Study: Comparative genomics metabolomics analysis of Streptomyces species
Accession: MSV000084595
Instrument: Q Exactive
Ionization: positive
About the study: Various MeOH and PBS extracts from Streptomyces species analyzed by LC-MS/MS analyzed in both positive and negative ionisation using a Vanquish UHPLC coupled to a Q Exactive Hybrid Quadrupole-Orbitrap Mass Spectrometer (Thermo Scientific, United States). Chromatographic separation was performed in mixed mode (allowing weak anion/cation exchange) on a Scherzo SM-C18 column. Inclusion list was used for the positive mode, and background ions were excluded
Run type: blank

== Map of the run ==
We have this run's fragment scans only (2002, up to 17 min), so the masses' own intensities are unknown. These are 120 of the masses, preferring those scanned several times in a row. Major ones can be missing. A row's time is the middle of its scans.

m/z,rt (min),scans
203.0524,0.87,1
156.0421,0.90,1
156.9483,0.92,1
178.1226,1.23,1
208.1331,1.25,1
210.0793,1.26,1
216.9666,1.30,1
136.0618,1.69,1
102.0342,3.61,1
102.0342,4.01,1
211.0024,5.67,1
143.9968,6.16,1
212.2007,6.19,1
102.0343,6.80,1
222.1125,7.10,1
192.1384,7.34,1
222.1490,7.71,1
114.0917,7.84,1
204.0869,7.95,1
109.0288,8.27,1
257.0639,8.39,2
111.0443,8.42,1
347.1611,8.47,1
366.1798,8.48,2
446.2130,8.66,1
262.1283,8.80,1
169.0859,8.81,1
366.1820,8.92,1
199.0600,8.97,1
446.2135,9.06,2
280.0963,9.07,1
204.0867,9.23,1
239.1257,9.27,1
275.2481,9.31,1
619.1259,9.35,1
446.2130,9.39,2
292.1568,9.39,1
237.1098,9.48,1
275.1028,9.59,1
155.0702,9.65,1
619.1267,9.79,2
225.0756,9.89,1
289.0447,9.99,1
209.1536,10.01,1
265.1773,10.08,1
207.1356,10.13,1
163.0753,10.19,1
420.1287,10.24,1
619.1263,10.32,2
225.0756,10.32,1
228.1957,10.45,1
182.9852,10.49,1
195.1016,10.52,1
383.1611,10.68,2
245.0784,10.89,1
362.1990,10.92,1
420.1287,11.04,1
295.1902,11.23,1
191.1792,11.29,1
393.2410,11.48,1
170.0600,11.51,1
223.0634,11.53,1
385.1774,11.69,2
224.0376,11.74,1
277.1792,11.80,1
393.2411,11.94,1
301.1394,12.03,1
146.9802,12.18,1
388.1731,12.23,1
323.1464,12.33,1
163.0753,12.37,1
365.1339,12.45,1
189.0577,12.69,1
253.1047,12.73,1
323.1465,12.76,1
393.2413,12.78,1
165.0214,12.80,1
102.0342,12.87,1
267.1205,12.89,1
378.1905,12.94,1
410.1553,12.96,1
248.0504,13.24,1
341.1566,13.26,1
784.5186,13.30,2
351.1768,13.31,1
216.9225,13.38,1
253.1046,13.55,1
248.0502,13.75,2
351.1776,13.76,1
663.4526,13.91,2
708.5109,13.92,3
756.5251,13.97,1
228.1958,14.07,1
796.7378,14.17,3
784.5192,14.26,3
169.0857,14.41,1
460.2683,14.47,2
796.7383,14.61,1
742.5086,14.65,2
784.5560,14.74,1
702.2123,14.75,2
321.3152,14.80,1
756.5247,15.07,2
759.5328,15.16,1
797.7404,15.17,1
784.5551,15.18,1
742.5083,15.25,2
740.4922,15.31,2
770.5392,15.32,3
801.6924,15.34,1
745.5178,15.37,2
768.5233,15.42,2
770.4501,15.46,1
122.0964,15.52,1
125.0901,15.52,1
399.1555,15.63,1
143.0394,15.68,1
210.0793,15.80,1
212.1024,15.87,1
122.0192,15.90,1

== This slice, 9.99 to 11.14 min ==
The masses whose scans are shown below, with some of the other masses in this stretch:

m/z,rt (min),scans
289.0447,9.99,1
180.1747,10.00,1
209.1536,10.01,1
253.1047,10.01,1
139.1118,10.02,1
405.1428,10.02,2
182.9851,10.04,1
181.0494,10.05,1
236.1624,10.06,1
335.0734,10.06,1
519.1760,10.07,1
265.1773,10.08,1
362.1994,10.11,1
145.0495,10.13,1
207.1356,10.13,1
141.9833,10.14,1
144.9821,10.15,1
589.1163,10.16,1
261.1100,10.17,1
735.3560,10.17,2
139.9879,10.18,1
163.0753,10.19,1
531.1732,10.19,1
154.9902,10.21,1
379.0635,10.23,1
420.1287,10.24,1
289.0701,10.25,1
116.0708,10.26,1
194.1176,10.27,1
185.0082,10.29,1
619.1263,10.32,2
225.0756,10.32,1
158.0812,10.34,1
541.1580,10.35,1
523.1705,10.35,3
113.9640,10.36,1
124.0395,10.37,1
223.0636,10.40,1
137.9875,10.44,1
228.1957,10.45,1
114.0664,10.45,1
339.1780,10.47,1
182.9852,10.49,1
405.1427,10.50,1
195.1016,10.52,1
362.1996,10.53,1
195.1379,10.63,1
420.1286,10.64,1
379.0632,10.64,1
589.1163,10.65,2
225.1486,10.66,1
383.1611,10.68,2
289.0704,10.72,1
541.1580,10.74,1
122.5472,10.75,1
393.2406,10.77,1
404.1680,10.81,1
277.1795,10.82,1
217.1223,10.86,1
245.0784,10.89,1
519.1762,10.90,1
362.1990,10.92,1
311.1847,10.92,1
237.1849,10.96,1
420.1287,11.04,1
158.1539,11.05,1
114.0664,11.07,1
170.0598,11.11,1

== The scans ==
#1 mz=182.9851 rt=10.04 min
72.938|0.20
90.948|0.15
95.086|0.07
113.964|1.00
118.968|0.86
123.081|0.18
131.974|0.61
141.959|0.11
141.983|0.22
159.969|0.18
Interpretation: Reads as inorganic or metal-containing ion. Confidence 0.80.

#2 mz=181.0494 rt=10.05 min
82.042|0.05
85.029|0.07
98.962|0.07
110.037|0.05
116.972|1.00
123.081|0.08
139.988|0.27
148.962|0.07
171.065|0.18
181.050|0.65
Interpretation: Composition C9H9O4+; not identified further. Much of the strong signal is not assigned to this ion.

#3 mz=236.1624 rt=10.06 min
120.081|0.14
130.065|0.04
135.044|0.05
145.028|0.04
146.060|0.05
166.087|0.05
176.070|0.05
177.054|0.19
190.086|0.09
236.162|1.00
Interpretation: Best ion formula, uncertain: C12H23NNaO2+. Another ion of the same compound would help confirm this.

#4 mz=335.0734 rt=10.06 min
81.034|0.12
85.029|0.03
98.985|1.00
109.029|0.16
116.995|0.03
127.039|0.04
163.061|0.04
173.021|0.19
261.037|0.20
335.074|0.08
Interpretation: Ion C9H20O11P+, likely [M+H]+ of C9H19O11P; structure open. Confidence 1.00. Likely class: Glycerophospholipids.
Ranked candidates for C9H19O11P [M+H]+: Glycerylphosphoinositol, O=P(O)(OCC(O)CO)OC1C(O)C(O)C(O)C(O)C1O (0.38); O=P(O)(OCC(O)CO)OC1OC(CO)C(O)C(O)C1O (0.04); O=P(O)(OC(CO)CO)OC1C(O)C(O)C(O)C(O)C1O (in silico) (0.03); other (0.55)

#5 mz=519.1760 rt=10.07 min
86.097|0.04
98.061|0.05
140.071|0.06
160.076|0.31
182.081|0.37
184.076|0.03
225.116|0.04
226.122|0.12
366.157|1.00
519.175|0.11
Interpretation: Fragments with one fitting formula: 140.071 C7H10NO2+. Formula candidates: C28H27N2O8+ 0.72. The first would be C28H26N2O8 as [M+H]+.

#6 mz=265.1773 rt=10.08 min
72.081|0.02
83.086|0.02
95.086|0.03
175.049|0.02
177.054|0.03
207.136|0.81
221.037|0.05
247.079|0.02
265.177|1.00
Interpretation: Best ion formula, uncertain: C14H26NaO3+. Confidence 0.86.

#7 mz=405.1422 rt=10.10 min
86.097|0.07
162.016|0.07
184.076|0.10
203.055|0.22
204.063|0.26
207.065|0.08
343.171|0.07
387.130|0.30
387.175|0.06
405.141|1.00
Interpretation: Fragments with one fitting formula: 86.097 C5H12N+.

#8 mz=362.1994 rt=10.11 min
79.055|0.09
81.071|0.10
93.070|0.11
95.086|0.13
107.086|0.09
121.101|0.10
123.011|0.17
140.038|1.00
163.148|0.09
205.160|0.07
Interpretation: Level 4: C17H31NO5S | [M+H]+.

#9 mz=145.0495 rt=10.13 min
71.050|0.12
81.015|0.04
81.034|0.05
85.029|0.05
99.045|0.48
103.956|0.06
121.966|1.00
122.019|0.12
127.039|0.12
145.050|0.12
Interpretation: Neutral losses: H2O to 127.039, CH2O2 to 99.045, C2H2O3 to 71.050. Composition C6H9O4+; not identified further. Much of the strong signal is not assigned to this ion.

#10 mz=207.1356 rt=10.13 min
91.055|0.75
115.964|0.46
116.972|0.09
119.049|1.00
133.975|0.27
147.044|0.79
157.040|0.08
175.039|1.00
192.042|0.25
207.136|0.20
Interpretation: Composition C11H20NaO2+; not identified further. Another ion of the same compound would help confirm this. Much of the strong signal is not assigned to this ion.

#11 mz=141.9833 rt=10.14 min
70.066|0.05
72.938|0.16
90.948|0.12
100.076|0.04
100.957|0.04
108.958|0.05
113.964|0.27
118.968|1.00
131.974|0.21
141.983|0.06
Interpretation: Reads as chromium adduct ion (CrC2H6N2O2+). Confidence 0.60.

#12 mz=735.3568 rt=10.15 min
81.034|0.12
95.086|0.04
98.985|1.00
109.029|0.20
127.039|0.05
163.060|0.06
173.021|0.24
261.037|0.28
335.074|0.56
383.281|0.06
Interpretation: Best ion formula, uncertain: C31H60O17P+. Confidence 0.81.

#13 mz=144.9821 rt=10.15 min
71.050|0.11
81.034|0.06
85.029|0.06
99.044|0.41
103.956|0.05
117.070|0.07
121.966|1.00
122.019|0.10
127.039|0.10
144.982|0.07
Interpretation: Reads as inorganic or metal-containing ion. This scan alone may not settle the call. Confidence 0.78.

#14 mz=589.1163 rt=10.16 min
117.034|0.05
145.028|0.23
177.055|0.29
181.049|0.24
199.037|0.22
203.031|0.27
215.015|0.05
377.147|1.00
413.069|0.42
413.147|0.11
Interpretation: Ion C25H26NaO15+, likely [M+Na]+ of C25H26O15; structure open. Confidence 0.99. Likely class: Organooxygen compounds.
Ranked candidates for C25H26O15 [M+Na]+: COc1cc(C=CC(=O)OC(C(=O)O)C(O)C(O)C(OC(=O)c2cc(OC)c(O)c(OC)c2)C(=O)O)ccc1O (in silico) (0.13); COc1cc(C=CC(=O)OC(C(O)C(=O)O)C(O)C(OC(=O)c2cc(OC)c(O)c(OC)c2)C(=O)O)ccc1O (in silico) (0.05); other (0.82)

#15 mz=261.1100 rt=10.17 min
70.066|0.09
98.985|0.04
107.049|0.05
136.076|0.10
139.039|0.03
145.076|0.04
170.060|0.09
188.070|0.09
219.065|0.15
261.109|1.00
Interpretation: Fragments with one fitting formula: 136.076 C8H10NO+, 107.049 C7H7O+, 70.066 C4H8N+. Possible markers: 136.076 (tyrosine immonium), 70.066 (proline immonium).

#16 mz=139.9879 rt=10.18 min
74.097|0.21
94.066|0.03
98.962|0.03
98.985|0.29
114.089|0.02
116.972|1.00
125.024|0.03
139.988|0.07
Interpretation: Reads as inorganic or metal-containing ion. Confidence 0.80.

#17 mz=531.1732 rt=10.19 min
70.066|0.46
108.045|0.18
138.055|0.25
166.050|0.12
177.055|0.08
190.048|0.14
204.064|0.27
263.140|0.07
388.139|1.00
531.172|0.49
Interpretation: Fragments with one fitting formula: 138.055 C7H8NO2+, 108.045 C6H6NO+.

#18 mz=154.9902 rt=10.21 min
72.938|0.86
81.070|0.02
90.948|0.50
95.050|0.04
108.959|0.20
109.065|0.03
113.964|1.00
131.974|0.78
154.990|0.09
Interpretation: Reads as inorganic or metal-containing ion. Confidence 0.80.

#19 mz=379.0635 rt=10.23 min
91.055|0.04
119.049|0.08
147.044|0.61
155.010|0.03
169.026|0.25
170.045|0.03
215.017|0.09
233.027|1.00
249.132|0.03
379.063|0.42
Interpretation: Tentatively Coumaroyl + C6H9O8, O=C(C=Cc1ccc(O)cc1)OC(C(=O)O)C(O)C(O)C(O)C(=O)O (C15H16O10, [M+Na]+). Confidence 0.66.
Ranked candidates for C15H16O10 [M+Na]+: Coumaroyl + C6H9O8, O=C(C=Cc1ccc(O)cc1)OC(C(=O)O)C(O)C(O)C(O)C(=O)O (0.66); other (0.34)

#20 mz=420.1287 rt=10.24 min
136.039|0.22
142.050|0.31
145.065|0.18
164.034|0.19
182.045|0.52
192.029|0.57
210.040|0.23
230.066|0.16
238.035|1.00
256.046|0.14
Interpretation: Ion C20H22NO9+, likely [M+H]+ of C20H21NO9; structure open. Confidence 0.84.

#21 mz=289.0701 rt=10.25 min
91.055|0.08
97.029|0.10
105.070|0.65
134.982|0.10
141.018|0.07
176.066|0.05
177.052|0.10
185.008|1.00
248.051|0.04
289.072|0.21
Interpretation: Fragments with one fitting formula: 141.018 C6H5O4+, 105.070 C8H9+, 97.029 C5H5O2+, 91.055 C7H7+. Formula candidates: C15H13O6+ 0.77. The first would be C15H12O6 as [M+H]+.

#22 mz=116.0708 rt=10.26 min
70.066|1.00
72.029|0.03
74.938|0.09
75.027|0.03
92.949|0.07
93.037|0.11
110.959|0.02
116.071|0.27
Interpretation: Neutral losses: CH2O2 to 70.066. [M+H]+ of C5H9NO2; probably Proline, O=C(O)C1CCCN1 or a near isomer. Confidence 0.87.
Ranked candidates for C5H9NO2 [M+H]+: Proline, O=C(O)C1CCCN1 (0.48); other (0.52)

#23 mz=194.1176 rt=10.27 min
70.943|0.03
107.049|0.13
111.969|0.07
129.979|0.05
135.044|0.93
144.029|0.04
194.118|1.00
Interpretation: Neutral losses: C3H9N to 135.044. [M]+ of C11H16NO2; a weak lead is (4-carboxyphenyl)methyl-trimethylazanium, C[N+](C)(C)Cc1ccc(C(=O)O)cc1 or something close to it. Confidence 0.52.
Ranked candidates for C11H16NO2 [M]+: (4-carboxyphenyl)methyl-trimethylazanium, C[N+](C)(C)Cc1ccc(C(=O)O)cc1 (0.49); (3-carboxyphenyl)methyl-trimethylazanium, C[N+](C)(C)Cc1cccc(C(=O)O)c1 (0.06); other (0.45)

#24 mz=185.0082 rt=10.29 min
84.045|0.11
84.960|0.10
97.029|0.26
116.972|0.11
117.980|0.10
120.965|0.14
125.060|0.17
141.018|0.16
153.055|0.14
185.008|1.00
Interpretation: Neutral losses: CO2 to 141.018. Fragments with one fitting formula: 97.029 C5H5O2+.

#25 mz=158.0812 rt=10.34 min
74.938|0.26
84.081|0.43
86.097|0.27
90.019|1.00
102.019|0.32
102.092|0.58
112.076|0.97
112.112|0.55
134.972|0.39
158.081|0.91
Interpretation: Neutral losses: CH2O2 to 112.076, C4H8 to 102.019, C5H8 to 90.019, C2H2O3 to 84.081. Ion C7H12NO3+, likely [M+H]+ of C7H11NO3; structure open. Confidence 0.75.

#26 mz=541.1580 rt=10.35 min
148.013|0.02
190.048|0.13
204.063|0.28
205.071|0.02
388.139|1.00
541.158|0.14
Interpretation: Formula candidates: C28H26N2NaO8+ 0.58. The first would be C28H26N2O8 as [M+Na]+.

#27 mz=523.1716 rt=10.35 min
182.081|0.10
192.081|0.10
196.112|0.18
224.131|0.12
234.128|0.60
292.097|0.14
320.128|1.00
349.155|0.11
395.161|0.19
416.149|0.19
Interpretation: Formula candidates: C27H27N2O9+ 0.08.

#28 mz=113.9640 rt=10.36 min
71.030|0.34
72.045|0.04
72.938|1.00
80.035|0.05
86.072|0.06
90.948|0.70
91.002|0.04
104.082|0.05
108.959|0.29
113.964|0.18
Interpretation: Reads as iron adduct ion (FeC2H4NO+). Confidence 0.97.

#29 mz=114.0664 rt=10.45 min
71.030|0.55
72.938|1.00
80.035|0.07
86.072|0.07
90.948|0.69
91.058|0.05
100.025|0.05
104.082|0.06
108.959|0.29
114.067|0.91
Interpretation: Best ion formula, uncertain: C4H8N3O+. This spectrum alone may not be enough to confirm it. Much of the strong signal is not assigned to this ion.

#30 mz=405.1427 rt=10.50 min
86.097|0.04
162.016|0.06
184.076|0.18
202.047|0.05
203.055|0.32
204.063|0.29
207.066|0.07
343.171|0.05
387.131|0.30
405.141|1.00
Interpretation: Formula only (level 4): C21H19F3N2O3, [M+H]+.

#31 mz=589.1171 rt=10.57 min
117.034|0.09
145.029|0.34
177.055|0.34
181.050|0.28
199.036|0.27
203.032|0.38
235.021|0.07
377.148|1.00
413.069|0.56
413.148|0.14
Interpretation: Ion C25H26NaO15+, likely [M+Na]+ of C25H26O15; structure open. Confidence 1.00.
Ranked candidates for C25H26O15 [M+Na]+: COc1cc(C=CC(=O)OC(C(=O)O)C(O)C(O)C(OC(=O)c2cc(OC)c(O)c(OC)c2)C(=O)O)ccc1O (in silico) (0.13); COc1cc(C=CC(=O)OC(C(O)C(=O)O)C(O)C(OC(=O)c2cc(OC)c(O)c(OC)c2)C(=O)O)ccc1O (in silico) (0.05); other (0.82)

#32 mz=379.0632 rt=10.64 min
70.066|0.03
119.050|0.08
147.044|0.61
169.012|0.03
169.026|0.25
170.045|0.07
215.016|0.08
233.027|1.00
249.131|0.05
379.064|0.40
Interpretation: Tentatively Coumaroyl + C6H9O8, O=C(C=Cc1ccc(O)cc1)OC(C(=O)O)C(O)C(O)C(O)C(=O)O (C15H16O10, [M+Na]+). Confidence 0.66.
Ranked candidates for C15H16O10 [M+Na]+: Coumaroyl + C6H9O8, O=C(C=Cc1ccc(O)cc1)OC(C(=O)O)C(O)C(O)C(O)C(=O)O (0.66); other (0.34)

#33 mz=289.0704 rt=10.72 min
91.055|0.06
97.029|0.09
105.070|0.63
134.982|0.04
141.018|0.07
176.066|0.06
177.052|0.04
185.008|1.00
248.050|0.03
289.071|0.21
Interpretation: Best formula C15H12O6 as [M+H]+; not identified further.

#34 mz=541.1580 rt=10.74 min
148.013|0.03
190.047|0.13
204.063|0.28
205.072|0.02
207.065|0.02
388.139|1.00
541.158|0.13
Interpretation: Formula candidates: C28H26N2NaO8+ 0.41.

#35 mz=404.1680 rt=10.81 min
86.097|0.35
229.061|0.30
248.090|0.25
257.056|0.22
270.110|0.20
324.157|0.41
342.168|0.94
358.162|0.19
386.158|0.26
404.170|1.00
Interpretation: Neutral losses: H2O to 386.158, CH2O2 to 358.162. Best ion formula, uncertain: C19H27NNaO7+. Confidence 0.51.

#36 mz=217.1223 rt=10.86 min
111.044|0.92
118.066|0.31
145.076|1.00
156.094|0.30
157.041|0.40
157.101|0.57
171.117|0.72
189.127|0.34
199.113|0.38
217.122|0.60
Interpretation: Neutral losses: H2O to 199.113, CO to 189.127, CH2O2 to 171.117, C2H4O2 to 157.101. Composition C14H17O2+; not identified further. Confidence 0.98.
Ranked candidates for C14H16O2 [M+H]+: Tsugicoline I, Cc1c2c(cc3c1C(=O)OC3)CC(C)(C)C2 (0.06); CC1=CC2(C)CC3C=CCC13C(=O)C21CO1 (0.04); other (0.90)

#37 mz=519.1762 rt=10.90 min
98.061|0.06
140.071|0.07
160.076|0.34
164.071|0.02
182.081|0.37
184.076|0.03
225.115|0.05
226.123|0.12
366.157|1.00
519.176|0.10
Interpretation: Fragments with one fitting formula: 140.071 C7H10NO2+, 98.061 C5H8NO+. Formula candidates: C28H27N2O8+ 0.69. The first would be C28H26N2O8 as [M+H]+.

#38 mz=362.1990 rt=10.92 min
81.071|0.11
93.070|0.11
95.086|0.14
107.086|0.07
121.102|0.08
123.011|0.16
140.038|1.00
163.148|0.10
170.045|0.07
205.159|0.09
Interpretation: Fragments with one fitting formula: 163.148 C12H19+, 121.102 C9H13+, 95.086 C7H11+, 93.070 C7H9+, 81.071 C6H9+. Formula candidates: C17H32NO5S+ 0.88. The first would be C17H31NO5S as [M+H]+.

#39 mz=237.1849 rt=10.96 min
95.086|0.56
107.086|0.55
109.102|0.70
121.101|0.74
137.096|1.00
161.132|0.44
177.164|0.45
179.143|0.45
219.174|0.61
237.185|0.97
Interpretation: Composition C15H25O2+; not identified further. Confidence 1.00.

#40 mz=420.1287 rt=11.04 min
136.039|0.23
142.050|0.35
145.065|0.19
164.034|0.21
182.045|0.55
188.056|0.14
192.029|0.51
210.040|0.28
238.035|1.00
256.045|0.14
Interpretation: Ion C20H22NO9+, likely [M+H]+ of C20H21NO9; structure open. Confidence 0.84.

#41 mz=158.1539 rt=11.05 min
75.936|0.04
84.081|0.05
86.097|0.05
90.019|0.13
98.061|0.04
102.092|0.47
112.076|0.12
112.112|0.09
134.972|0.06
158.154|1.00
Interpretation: Neutral losses: C2H6O to 112.112, C4H8 to 102.092. Ion C9H20NO+, likely [M+H]+ of C9H19NO; structure open. Confidence 0.75.

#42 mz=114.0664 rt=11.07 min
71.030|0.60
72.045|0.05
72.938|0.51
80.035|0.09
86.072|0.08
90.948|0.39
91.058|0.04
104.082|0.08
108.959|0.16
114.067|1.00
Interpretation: Neutral losses: CO to 86.072. Best ion formula, uncertain: C4H8N3O+. This spectrum alone may not be enough to confirm it. Much of the strong signal is not assigned to this ion.

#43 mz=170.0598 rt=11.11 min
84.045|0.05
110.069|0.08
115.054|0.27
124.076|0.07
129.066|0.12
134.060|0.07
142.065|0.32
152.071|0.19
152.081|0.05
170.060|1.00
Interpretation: Neutral losses: CO to 142.065. Composition C11H8NO+; not identified further.

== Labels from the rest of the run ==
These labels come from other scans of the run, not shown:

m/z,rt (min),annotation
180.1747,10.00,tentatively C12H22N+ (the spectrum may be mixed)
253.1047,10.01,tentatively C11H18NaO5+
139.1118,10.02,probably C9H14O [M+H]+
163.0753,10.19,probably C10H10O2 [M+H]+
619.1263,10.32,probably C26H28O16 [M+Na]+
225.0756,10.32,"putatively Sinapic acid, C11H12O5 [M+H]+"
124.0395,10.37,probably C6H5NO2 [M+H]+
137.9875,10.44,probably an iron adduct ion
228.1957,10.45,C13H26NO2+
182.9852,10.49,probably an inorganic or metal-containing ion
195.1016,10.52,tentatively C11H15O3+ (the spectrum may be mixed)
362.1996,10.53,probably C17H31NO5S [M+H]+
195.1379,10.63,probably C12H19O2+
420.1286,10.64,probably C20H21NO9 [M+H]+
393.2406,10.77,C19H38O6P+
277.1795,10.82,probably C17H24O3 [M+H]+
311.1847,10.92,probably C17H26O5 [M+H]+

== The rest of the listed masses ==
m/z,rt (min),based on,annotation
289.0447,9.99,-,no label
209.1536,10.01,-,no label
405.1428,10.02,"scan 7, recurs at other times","no label (perhaps background, or a peak's tail)"
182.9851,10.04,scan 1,probably an inorganic or metal-containing ion
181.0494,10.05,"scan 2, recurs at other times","probably C9H9O4+ (the spectrum may be mixed) (perhaps background, or a peak's tail)"
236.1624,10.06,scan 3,tentatively C12H23NNaO2+
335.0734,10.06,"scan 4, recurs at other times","probably C9H19O11P [M+H]+ (perhaps background, or a peak's tail)"
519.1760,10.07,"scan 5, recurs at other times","no label (perhaps background, or a peak's tail)"
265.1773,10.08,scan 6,tentatively C14H26NaO3+
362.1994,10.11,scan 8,probably C17H31NO5S [M+H]+
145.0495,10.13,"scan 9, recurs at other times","probably C6H9O4+ (the spectrum may be mixed) (perhaps background, or a peak's tail)"
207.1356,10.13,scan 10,probably C11H20NaO2+ (the spectrum may be mixed)
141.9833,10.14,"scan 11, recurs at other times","probably a chromium adduct ion (perhaps background, or a peak's tail)"
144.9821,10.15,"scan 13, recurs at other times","probably an inorganic or metal-containing ion (perhaps background, or a peak's tail)"
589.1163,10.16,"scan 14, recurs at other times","probably C25H26O15 [M+Na]+ (perhaps background, or a peak's tail)"
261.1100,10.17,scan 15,no label
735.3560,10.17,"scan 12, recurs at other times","tentatively C31H60O17P+ (perhaps background, or a peak's tail)"
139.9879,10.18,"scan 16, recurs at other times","probably an inorganic or metal-containing ion (perhaps background, or a peak's tail)"
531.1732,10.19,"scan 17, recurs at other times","no label (perhaps background, or a peak's tail)"
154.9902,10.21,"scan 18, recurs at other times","probably an inorganic or metal-containing ion (perhaps background, or a peak's tail)"
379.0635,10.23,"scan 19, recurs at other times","tentatively Coumaroyl + C6H9O8, C15H16O10 [M+Na]+ (perhaps background, or a peak's tail)"
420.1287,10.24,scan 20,probably C20H21NO9 [M+H]+
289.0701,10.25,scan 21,no label
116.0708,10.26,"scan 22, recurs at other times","likely Proline or an isomer, C5H9NO2 [M+H]+ (perhaps background, or a peak's tail)"
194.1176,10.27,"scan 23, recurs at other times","tentatively (4-carboxyphenyl)methyl-trimethylazanium or an isomer, C11H16NO2 [M]+, usually a lab contaminant (perhaps background, or a peak's tail)"
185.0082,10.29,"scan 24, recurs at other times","no label (perhaps background, or a peak's tail)"
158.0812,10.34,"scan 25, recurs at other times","probably C7H11NO3 [M+H]+ (perhaps background, or a peak's tail)"
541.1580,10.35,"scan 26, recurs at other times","no label (perhaps background, or a peak's tail)"
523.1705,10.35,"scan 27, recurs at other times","no label (perhaps background, or a peak's tail)"
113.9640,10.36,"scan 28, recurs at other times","probably an iron adduct ion (perhaps background, or a peak's tail)"
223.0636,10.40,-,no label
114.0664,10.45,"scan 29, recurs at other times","tentatively C4H8N3O+ (the spectrum may be mixed) (perhaps background, or a peak's tail)"
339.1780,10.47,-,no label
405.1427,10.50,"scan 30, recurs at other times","probably C21H19F3N2O3 [M+H]+ (perhaps background, or a peak's tail)"
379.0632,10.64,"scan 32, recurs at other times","tentatively Coumaroyl + C6H9O8, C15H16O10 [M+Na]+ (perhaps background, or a peak's tail)"
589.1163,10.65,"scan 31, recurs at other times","probably C25H26O15 [M+Na]+ (perhaps background, or a peak's tail)"
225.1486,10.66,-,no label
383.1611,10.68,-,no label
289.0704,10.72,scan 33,probably C15H12O6 [M+H]+
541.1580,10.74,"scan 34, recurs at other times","no label (perhaps background, or a peak's tail)"
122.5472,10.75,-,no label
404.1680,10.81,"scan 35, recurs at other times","tentatively C19H27NNaO7+ (perhaps background, or a peak's tail)"
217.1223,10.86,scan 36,C14H17O2+
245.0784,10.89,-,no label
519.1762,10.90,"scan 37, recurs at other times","no label (perhaps background, or a peak's tail)"
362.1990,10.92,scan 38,no label
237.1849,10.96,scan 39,C15H25O2+
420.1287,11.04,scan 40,probably C20H21NO9 [M+H]+
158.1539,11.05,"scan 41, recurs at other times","probably C9H19NO [M+H]+ (perhaps background, or a peak's tail)"
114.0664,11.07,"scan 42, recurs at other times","tentatively C4H8N3O+ (the spectrum may be mixed) (perhaps background, or a peak's tail)"
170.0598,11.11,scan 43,probably C11H8NO+